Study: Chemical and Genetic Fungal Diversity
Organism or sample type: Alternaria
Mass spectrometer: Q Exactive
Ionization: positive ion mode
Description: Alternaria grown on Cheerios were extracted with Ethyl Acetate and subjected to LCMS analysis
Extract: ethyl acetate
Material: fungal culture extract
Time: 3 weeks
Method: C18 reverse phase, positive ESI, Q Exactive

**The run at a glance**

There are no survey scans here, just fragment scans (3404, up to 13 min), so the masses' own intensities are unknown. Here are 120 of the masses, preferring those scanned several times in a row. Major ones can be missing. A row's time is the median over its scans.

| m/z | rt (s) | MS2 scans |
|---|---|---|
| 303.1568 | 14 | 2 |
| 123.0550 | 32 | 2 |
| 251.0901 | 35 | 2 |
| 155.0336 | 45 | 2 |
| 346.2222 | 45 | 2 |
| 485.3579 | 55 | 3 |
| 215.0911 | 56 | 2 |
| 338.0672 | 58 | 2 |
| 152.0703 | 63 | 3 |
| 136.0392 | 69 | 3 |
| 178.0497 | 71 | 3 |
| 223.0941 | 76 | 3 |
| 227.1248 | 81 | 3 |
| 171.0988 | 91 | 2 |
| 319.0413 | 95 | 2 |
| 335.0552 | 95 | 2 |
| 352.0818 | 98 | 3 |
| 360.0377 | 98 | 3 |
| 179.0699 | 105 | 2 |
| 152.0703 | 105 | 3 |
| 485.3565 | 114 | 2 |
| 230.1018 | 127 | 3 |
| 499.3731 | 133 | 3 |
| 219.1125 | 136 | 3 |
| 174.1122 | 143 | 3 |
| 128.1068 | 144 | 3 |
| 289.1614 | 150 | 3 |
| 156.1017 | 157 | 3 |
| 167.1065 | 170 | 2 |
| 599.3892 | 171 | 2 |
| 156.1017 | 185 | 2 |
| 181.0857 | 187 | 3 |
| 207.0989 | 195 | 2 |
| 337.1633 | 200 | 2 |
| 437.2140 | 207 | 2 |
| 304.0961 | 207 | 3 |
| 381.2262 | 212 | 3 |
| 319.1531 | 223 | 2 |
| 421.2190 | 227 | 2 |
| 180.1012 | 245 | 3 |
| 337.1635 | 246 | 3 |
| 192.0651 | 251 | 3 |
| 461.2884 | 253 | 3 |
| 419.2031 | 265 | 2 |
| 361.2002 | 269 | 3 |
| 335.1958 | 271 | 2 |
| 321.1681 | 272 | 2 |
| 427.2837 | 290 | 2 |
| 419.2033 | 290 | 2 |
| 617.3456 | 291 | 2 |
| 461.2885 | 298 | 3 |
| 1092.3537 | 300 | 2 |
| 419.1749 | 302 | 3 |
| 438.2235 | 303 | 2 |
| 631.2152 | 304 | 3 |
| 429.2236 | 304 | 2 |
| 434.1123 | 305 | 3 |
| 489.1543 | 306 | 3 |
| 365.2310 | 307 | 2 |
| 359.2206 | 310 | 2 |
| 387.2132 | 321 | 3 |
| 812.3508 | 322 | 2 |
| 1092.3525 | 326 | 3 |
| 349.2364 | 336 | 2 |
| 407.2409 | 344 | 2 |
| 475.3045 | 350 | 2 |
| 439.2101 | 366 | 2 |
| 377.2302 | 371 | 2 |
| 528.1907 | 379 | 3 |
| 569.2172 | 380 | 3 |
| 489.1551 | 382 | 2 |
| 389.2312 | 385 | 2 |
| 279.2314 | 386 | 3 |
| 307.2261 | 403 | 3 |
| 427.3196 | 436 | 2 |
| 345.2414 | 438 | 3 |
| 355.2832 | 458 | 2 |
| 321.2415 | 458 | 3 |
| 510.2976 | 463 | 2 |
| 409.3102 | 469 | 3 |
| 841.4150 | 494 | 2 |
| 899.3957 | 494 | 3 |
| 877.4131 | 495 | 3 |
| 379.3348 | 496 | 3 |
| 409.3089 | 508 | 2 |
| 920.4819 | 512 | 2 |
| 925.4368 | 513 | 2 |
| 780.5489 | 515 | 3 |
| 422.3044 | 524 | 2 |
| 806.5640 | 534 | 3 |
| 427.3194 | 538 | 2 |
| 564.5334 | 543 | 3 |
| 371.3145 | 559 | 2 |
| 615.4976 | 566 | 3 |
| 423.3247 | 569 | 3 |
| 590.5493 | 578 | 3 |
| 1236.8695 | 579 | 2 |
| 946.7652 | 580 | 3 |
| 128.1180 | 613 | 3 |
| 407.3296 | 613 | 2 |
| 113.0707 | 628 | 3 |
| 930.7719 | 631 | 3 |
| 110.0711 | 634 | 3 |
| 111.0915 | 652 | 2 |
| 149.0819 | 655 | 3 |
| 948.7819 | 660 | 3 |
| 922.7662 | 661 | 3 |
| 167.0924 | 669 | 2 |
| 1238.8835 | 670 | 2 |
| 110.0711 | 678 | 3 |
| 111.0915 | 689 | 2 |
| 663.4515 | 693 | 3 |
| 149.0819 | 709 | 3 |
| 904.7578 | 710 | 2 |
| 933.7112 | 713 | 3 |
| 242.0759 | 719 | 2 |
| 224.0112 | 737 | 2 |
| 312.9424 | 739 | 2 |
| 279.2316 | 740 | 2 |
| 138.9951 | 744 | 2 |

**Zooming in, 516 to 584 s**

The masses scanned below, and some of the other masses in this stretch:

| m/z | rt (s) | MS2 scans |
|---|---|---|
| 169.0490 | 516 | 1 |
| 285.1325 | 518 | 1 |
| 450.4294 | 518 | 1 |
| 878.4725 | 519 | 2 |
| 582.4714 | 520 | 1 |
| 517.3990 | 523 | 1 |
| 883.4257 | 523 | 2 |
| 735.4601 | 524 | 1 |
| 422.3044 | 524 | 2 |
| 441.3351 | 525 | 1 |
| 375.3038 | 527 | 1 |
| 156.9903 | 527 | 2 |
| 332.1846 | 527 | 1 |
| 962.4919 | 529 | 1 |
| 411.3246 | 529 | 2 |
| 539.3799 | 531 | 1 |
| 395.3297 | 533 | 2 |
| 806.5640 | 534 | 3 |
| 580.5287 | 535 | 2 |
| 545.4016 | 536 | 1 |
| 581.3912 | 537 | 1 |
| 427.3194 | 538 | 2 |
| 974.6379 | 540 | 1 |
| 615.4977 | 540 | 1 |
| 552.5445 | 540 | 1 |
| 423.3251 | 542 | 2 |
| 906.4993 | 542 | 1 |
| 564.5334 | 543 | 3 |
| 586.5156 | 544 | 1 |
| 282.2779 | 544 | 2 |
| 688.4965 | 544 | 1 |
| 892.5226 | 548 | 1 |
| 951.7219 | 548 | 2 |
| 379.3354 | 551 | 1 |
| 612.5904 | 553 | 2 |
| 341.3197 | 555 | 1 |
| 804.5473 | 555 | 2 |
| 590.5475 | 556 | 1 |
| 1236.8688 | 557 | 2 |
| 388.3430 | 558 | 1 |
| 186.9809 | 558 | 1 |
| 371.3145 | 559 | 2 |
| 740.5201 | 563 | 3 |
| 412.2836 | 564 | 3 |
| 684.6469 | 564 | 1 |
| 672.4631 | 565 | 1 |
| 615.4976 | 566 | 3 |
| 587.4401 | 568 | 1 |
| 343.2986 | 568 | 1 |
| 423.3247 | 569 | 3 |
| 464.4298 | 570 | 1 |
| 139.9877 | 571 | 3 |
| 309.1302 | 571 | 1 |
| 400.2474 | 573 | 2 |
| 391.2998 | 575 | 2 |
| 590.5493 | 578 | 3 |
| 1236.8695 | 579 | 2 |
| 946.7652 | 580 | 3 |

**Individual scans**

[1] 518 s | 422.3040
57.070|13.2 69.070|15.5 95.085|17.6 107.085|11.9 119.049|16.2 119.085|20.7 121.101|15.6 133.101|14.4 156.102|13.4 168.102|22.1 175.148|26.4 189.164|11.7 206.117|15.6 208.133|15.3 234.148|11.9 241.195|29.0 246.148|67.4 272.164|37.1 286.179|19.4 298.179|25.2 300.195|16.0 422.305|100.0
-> Tentative composition C28H40NO2+.
Peak assignments: m/z 57.070 C4H9+; m/z 69.070 C5H9+; m/z 95.085 C7H11+; m/z 107.085 C8H11+; m/z 119.049 C8H7O+; m/z 119.085 C9H11+; m/z 121.101 C9H13+; m/z 133.101 C10H13+; m/z 156.102 C8H14NO2+; m/z 168.102 C9H14NO2+; m/z 175.148 C13H19+; m/z 189.164 C14H21+; m/z 206.117 C12H16NO2+; m/z 208.133 C12H18NO2+; m/z 234.148 C14H20NO2+; m/z 241.195 C18H25+; m/z 246.148 C15H20NO2+; m/z 272.164 C17H22NO2+; m/z 286.179 C18H24NO2+; m/z 298.179 C19H24NO2+; m/z 300.195 C19H26NO2+; m/z 422.305 C28H40NO2+ precursor

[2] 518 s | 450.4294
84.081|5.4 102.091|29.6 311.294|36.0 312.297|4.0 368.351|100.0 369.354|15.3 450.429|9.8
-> Composition C29H56NO2+; not identified further.
Peak assignments: m/z 84.081 C5H10N+; m/z 102.091 C5H12NO+; m/z 311.294 C20H39O2+; m/z 368.351 C23H46NO2+; m/z 450.429 C29H56NO2+ precursor

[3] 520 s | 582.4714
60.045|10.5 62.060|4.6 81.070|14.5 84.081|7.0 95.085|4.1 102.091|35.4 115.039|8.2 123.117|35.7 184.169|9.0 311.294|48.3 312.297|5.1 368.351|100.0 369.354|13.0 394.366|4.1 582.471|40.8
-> Composition C34H64NO6+; not identified further.
Peak assignments: m/z 60.045 C2H6NO+; m/z 62.060 C2H8NO+; m/z 81.070 C6H9+; m/z 84.081 C5H10N+; m/z 95.085 C7H11+; m/z 102.091 C5H12NO+; m/z 115.039 C5H7O3+; m/z 123.117 C9H15+; m/z 184.169 C11H22NO+; m/z 311.294 C20H39O2+; m/z 368.351 C23H46NO2+; m/z 394.366 C25H48NO2+; m/z 582.471 C34H64NO6+ precursor

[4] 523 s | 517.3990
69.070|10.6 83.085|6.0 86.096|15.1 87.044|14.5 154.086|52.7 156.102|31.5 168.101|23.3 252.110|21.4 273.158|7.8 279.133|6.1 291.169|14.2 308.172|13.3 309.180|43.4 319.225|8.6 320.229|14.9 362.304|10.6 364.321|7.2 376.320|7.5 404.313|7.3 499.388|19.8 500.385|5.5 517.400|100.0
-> Level 4: C31H52N2O4 | [M+H]+.
Peak assignments: m/z 69.070 C5H9+; m/z 83.085 C6H11+; m/z 86.096 C5H12N+; m/z 87.044 C4H7O2+; m/z 154.086 C8H12NO2+; m/z 156.102 C8H14NO2+; m/z 168.101 C9H14NO2+; m/z 252.110 C12H16N2O4+•; m/z 273.158 C16H21N2O2+; m/z 279.133 C14H19N2O4+; m/z 291.169 C16H23N2O3+; m/z 308.172 C16H24N2O4+•; m/z 309.180 C16H25N2O4+; m/z 362.304 C23H40NO2+; m/z 364.321 C23H42NO2+; m/z 376.320 C24H42NO2+; m/z 499.388 C31H51N2O3+; m/z 517.400 C31H53N2O4+ precursor

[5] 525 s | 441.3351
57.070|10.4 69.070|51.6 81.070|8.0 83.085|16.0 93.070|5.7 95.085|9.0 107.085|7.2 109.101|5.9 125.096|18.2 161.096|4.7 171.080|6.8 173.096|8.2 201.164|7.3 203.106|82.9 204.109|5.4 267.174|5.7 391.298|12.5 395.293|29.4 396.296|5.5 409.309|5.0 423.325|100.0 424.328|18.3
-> Composition C29H45O3+; not identified further.
Peak assignments: m/z 57.070 C4H9+; m/z 69.070 C5H9+; m/z 81.070 C6H9+; m/z 83.085 C6H11+; m/z 93.070 C7H9+; m/z 95.085 C7H11+; m/z 107.085 C8H11+; m/z 109.101 C8H13+; m/z 125.096 C8H13O+; m/z 161.096 C11H13O+; m/z 171.080 C12H11O+; m/z 173.096 C12H13O+; m/z 201.164 C15H21+; m/z 203.106 C13H15O2+; m/z 267.174 C19H23O+; m/z 391.298 C28H39O+; m/z 395.293 C27H39O2+; m/z 409.309 C28H41O2+; m/z 423.325 C29H43O2+

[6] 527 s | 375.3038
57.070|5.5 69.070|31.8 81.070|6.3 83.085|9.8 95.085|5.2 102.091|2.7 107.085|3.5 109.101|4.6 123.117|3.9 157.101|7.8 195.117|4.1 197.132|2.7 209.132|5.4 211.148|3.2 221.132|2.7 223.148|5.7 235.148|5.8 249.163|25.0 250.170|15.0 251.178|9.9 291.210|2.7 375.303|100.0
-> Composition C28H39+; not identified further.
Peak assignments: m/z 57.070 C4H9+; m/z 69.070 C5H9+; m/z 81.070 C6H9+; m/z 83.085 C6H11+; m/z 95.085 C7H11+; m/z 107.085 C8H11+; m/z 109.101 C8H13+; m/z 123.117 C9H15+; m/z 157.101 C12H13+; m/z 195.117 C15H15+; m/z 197.132 C15H17+; m/z 209.132 C16H17+; m/z 211.148 C16H19+; m/z 221.132 C17H17+; m/z 223.148 C17H19+; m/z 235.148 C18H19+; m/z 249.163 C19H21+; m/z 250.170 C19H22+•; m/z 251.178 C19H23+; m/z 291.210 C22H27+; m/z 375.303 C28H39+ precursor

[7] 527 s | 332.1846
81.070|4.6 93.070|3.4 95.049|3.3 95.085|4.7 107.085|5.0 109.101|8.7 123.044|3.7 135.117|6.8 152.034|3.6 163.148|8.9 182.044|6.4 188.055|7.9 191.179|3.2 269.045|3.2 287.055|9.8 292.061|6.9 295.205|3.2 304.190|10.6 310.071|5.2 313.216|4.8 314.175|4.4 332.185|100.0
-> Composition C19H26NO4+; not identified further.
Peak assignments: m/z 81.070 C6H9+; m/z 93.070 C7H9+; m/z 95.049 C6H7O+; m/z 95.085 C7H11+; m/z 107.085 C8H11+; m/z 109.101 C8H13+; m/z 123.044 C7H7O2+; m/z 135.117 C10H15+; m/z 152.034 C7H6NO3+; m/z 163.148 C12H19+; m/z 182.044 C8H8NO4+; m/z 191.179 C14H23+; m/z 304.190 C18H26NO3+; m/z 314.175 C19H24NO3+; m/z 332.185 C19H26NO4+ precursor

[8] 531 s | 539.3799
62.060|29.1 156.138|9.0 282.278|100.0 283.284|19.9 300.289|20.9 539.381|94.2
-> Fragments with one fitting formula: 156.138 C9H18NO+, 62.060 C2H8NO+.

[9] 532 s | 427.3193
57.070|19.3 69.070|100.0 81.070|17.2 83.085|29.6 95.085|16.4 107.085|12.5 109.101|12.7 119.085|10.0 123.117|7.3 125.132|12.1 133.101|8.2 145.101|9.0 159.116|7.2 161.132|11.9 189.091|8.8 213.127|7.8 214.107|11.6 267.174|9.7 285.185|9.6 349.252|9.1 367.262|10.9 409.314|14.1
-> Composition C28H43O3+; not identified further. Class: Steroids and steroid derivatives.
Structure candidates for C28H42O3 [M+H]+, most likely first: 5,8-Epidioxyergosta-6,9(11),22-trien-3-ol, CC(C)C(C)C=CC(C)C1CCC2C34C=CC5(CC(O)CCC5(C)C3=CCC12C)OO4, p=0.12; something else, p=0.88
Peak assignments: m/z 57.070 C4H9+; m/z 69.070 C5H9+; m/z 81.070 C6H9+; m/z 83.085 C6H11+; m/z 95.085 C7H11+; m/z 107.085 C8H11+; m/z 109.101 C8H13+; m/z 119.085 C9H11+; m/z 123.117 C9H15+; m/z 125.132 C9H17+; m/z 133.101 C10H13+; m/z 145.101 C11H13+; m/z 159.116 C12H15+; m/z 161.132 C12H17+; m/z 189.091 C12H13O2+; m/z 213.127 C15H17O+; m/z 267.174 C19H23O+; m/z 285.185 C19H25O2+; m/z 349.252 C25H33O+; m/z 367.262 C25H35O2+

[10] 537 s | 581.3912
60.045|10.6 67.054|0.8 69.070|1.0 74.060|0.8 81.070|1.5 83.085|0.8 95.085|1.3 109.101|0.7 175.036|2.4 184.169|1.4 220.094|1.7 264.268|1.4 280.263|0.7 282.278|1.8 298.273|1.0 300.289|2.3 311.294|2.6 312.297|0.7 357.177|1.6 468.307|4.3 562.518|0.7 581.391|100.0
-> Fragments with one fitting formula: 109.101 C8H13+, 95.085 C7H11+, 83.085 C6H11+, 81.070 C6H9+, 74.060 C3H8NO+, 69.070 C5H9+, 67.054 C5H7+, 60.045 C2H6NO+.

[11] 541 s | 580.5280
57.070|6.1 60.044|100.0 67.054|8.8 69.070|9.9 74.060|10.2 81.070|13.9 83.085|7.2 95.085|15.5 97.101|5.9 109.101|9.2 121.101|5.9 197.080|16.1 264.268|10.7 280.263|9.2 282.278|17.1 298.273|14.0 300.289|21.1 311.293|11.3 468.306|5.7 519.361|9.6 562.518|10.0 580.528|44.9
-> Likely formula C36H69NO4 ([M+H]+, ion C36H70NO4+).
Peak assignments: m/z 57.070 C4H9+; m/z 60.044 C2H6NO+; m/z 67.054 C5H7+; m/z 69.070 C5H9+; m/z 74.060 C3H8NO+; m/z 81.070 C6H9+; m/z 83.085 C6H11+; m/z 95.085 C7H11+; m/z 97.101 C7H13+; m/z 109.101 C8H13+; m/z 121.101 C9H13+; m/z 197.080 C10H13O4+; m/z 264.268 C18H34N+; m/z 280.263 C18H34NO+; m/z 282.278 C18H36NO+; m/z 298.273 C18H36NO2+; m/z 300.289 C18H38NO2+; m/z 311.293 C20H39O2+; m/z 562.518 C36H68NO3+; m/z 580.528 C36H70NO4+ precursor

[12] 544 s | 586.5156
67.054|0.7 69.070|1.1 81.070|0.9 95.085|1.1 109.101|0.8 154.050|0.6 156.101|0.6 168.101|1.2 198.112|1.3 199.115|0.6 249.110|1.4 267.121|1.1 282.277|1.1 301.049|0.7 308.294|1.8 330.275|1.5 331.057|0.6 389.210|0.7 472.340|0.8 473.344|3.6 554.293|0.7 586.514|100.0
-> Fragments with one fitting formula: 156.101 C8H14NO2+, 154.050 C7H8NO3+, 109.101 C8H13+, 95.085 C7H11+, 81.070 C6H9+, 69.070 C5H9+, 67.054 C5H7+.

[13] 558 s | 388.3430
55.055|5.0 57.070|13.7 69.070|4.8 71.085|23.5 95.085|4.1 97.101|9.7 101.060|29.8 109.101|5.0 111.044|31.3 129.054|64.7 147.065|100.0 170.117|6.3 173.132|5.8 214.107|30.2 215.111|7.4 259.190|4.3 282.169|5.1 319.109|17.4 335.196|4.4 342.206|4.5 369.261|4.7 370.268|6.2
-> [M+NH4]+ of C22H42O4, probably Di(2-ethylhexyl) adipate, CCCCC(CC)COC(=O)CCCCC(=O)OCC(CC)CCCC. Class: Fatty Acyls.
Structure candidates for C22H42O4 [M+NH4]+, most likely first: Di(2-ethylhexyl) adipate, CCCCC(CC)COC(=O)CCCCC(=O)OCC(CC)CCCC, p=0.88; something else, p=0.12
Peak assignments: m/z 55.055 C4H7+; m/z 57.070 C4H9+; m/z 69.070 C5H9+; m/z 71.085 C5H11+; m/z 95.085 C7H11+; m/z 97.101 C7H13+; m/z 101.060 C5H9O2+; m/z 109.101 C8H13+; m/z 111.044 C6H7O2+; m/z 129.054 C6H9O3+; m/z 147.065 C6H11O4+; m/z 170.117 C9H16NO2+; m/z 173.132 C13H17+; m/z 259.190 C14H27O4+

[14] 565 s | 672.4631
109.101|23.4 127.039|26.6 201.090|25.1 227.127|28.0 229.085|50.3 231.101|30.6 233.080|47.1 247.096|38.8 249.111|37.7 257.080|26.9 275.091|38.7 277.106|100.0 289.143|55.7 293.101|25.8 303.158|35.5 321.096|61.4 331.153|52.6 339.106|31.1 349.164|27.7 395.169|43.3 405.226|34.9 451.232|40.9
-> Fragments with one fitting formula: 127.039 C6H7O3+, 109.101 C8H13+.

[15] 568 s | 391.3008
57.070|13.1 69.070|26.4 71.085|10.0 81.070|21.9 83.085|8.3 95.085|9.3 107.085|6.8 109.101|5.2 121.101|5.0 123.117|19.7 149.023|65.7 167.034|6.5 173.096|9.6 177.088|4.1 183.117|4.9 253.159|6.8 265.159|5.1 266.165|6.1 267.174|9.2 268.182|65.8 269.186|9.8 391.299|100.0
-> Fragments with one fitting formula: 123.117 C9H15+, 121.101 C9H13+, 109.101 C8H13+, 107.085 C8H11+, 95.085 C7H11+, 83.085 C6H11+, 81.070 C6H9+, 71.085 C5H11+, 69.070 C5H9+, 57.070 C4H9+.

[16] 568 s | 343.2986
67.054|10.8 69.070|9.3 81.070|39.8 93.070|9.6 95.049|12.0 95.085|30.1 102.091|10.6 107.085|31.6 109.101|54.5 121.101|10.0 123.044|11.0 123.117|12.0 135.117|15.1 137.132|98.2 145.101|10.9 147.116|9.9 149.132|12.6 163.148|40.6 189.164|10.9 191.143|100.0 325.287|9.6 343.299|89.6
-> Composition C24H39O+; not identified further.
Peak assignments: m/z 67.054 C5H7+; m/z 69.070 C5H9+; m/z 81.070 C6H9+; m/z 93.070 C7H9+; m/z 95.049 C6H7O+; m/z 95.085 C7H11+; m/z 107.085 C8H11+; m/z 109.101 C8H13+; m/z 121.101 C9H13+; m/z 123.117 C9H15+; m/z 135.117 C10H15+; m/z 137.132 C10H17+; m/z 145.101 C11H13+; m/z 147.116 C11H15+; m/z 149.132 C11H17+; m/z 163.148 C12H19+; m/z 189.164 C14H21+; m/z 191.143 C13H19O+; m/z 343.299 C24H39O+ precursor

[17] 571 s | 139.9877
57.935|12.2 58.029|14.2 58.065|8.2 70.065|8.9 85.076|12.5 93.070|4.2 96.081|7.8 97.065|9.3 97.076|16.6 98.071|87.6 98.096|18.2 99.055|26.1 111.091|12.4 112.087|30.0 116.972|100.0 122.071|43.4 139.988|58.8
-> No annotation.

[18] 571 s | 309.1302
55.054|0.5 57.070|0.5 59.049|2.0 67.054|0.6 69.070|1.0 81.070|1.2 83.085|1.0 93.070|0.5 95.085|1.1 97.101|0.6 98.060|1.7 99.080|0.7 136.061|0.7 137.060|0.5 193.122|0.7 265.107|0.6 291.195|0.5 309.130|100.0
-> Tentative composition C14H22NaO6+.
Peak assignments: m/z 55.054 C4H7+; m/z 57.070 C4H9+; m/z 59.049 C3H7O+; m/z 67.054 C5H7+; m/z 69.070 C5H9+; m/z 81.070 C6H9+; m/z 83.085 C6H11+; m/z 93.070 C7H9+; m/z 95.085 C7H11+; m/z 97.101 C7H13+; m/z 99.080 C6H11O+; m/z 137.060 C8H9O2+; m/z 193.122 C12H17O2+; m/z 309.130 C14H22NaO6+ precursor

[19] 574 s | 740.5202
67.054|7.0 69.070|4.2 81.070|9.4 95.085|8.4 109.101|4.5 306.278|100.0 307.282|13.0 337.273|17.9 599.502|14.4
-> Likely formula C41H74NO8P ([M+H]+, ion C41H75NO8P+). Class: Glycerophospholipids.
Peak assignments: m/z 67.054 C5H7+; m/z 69.070 C5H9+; m/z 81.070 C6H9+; m/z 95.085 C7H11+; m/z 109.101 C8H13+; m/z 306.278 C20H36NO+; m/z 337.273 C21H37O3+; m/z 599.502 C39H67O4+

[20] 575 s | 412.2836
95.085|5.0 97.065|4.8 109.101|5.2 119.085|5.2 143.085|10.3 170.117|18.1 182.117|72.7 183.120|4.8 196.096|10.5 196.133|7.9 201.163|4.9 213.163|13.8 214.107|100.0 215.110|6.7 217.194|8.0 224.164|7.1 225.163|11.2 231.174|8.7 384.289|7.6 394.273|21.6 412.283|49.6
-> Composition C26H38NO3+; not identified further. Class: Prenol lipids.
Peak assignments: m/z 95.085 C7H11+; m/z 97.065 C6H9O+; m/z 109.101 C8H13+; m/z 119.085 C9H11+; m/z 143.085 C11H11+; m/z 170.117 C9H16NO2+; m/z 182.117 C10H16NO2+; m/z 196.096 C10H14NO3+; m/z 196.133 C11H18NO2+; m/z 201.163 C15H21+; m/z 213.163 C16H21+; m/z 217.194 C16H25+; m/z 224.164 C13H22NO2+; m/z 225.163 C17H21+; m/z 231.174 C16H23O+; m/z 384.289 C25H38NO2+; m/z 394.273 C26H36NO2+; m/z 412.283 C26H38NO3+ precursor

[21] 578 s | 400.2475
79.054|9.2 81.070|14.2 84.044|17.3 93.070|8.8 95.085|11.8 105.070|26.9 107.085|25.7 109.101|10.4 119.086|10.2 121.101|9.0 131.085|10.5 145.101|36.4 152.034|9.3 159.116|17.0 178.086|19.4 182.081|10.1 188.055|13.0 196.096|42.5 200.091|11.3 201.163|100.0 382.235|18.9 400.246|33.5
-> Level 3: C24H33NO4 | [M+H]+ | Altersetin or isomer | CC=CC=CC1C=CC2CC(C)CCC2C1(C)C(O)=C1C(=O)C(C(C)O)N=C1O The isomer CC=CC=CC1C=CC2CC(C)CCC2C1(C)C(=O)c1c(O)[nH]c(C(C)O)c1O fits about as well. (Organoheterocyclic compounds / Pyrrolines).
Peak assignments: m/z 79.054 C6H7+; m/z 81.070 C6H9+; m/z 84.044 C4H6NO+; m/z 93.070 C7H9+; m/z 95.085 C7H11+; m/z 105.070 C8H9+; m/z 107.085 C8H11+; m/z 109.101 C8H13+; m/z 119.086 C9H11+; m/z 121.101 C9H13+; m/z 131.085 C10H11+; m/z 145.101 C11H13+; m/z 152.034 C7H6NO3+; m/z 159.116 C12H15+; m/z 178.086 C10H12NO2+; m/z 182.081 C9H12NO3+; m/z 196.096 C10H14NO3+; m/z 201.163 C15H21+; m/z 400.246 C24H34NO4+ precursor

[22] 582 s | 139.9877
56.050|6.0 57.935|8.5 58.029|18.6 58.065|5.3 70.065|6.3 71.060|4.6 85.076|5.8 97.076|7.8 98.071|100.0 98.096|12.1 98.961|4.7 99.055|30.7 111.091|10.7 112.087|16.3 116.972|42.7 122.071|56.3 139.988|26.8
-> Unknown.

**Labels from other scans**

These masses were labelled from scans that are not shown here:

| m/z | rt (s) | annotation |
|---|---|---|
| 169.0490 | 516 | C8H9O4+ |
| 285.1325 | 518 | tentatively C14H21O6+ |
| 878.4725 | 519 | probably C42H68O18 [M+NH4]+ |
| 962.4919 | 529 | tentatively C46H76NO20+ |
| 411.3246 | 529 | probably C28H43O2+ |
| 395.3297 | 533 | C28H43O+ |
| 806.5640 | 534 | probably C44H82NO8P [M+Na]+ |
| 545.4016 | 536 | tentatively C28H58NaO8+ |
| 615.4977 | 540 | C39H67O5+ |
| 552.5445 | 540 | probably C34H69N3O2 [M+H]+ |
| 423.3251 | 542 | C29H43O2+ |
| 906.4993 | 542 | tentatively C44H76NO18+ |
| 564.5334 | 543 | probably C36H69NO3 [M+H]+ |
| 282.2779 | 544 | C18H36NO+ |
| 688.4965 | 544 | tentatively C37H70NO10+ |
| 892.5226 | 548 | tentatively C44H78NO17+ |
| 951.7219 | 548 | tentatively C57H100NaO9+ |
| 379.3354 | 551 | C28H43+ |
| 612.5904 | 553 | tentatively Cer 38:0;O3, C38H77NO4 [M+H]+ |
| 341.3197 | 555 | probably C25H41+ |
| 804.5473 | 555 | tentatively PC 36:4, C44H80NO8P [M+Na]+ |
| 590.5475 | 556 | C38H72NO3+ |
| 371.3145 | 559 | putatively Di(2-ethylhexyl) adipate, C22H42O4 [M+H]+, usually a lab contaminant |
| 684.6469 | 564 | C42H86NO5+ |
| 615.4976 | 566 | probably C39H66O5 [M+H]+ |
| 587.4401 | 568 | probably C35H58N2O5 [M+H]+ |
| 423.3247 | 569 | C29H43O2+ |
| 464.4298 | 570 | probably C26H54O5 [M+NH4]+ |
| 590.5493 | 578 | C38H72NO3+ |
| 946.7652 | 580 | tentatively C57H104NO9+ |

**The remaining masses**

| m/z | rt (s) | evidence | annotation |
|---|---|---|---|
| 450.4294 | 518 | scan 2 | C29H56NO2+ |
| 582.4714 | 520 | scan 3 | C34H64NO6+ |
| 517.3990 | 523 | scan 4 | probably C31H52N2O4 [M+H]+ |
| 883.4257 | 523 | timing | probably [M+Na]+ of the molecule that gives 878.4725 (C42H68O18) |
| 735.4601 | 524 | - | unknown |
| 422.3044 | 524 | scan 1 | tentatively C28H40NO2+ |
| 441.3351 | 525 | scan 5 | C29H45O3+ |
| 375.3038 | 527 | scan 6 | C28H39+ |
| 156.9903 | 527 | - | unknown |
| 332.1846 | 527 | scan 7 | C19H26NO4+ |
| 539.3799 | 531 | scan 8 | unknown |
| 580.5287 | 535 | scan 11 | probably C36H69NO4 [M+H]+ |
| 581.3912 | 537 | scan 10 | unknown |
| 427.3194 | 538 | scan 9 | C28H43O3+ |
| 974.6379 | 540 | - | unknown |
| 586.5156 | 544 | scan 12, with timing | probably [M+Na]+ of the molecule that gives 564.5334 (C36H69NO3) |
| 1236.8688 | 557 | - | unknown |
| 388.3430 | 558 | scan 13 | likely Di(2-ethylhexyl) adipate, C22H42O4 [M+NH4]+, usually a lab contaminant |
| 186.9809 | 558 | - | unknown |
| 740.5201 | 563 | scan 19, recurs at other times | probably C41H74NO8P [M+H]+ (perhaps background, or a peak's tail) |
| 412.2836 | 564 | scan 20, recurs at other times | C26H38NO3+ (perhaps background, or a peak's tail) |
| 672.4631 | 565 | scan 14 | unknown |
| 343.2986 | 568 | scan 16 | C24H39O+ |
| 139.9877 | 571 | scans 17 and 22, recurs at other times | unknown (perhaps background, or a peak's tail) |
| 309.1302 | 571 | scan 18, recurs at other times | tentatively C14H22NaO6+ (perhaps background, or a peak's tail) |
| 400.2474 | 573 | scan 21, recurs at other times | tentatively Altersetin or an isomer, C24H33NO4 [M+H]+ (perhaps background, or a peak's tail) |
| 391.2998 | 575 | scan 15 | unknown |
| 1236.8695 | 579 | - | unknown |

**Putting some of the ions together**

- At 519 s, 2 masses probably come from one molecule, C42H68O18: 878.4725 [M+NH4]+ and 883.4257 [M+Na]+.
- At 543 s, 2 masses probably come from one molecule, C36H69NO3: 564.5334 [M+H]+ and 586.5156 [M+Na]+.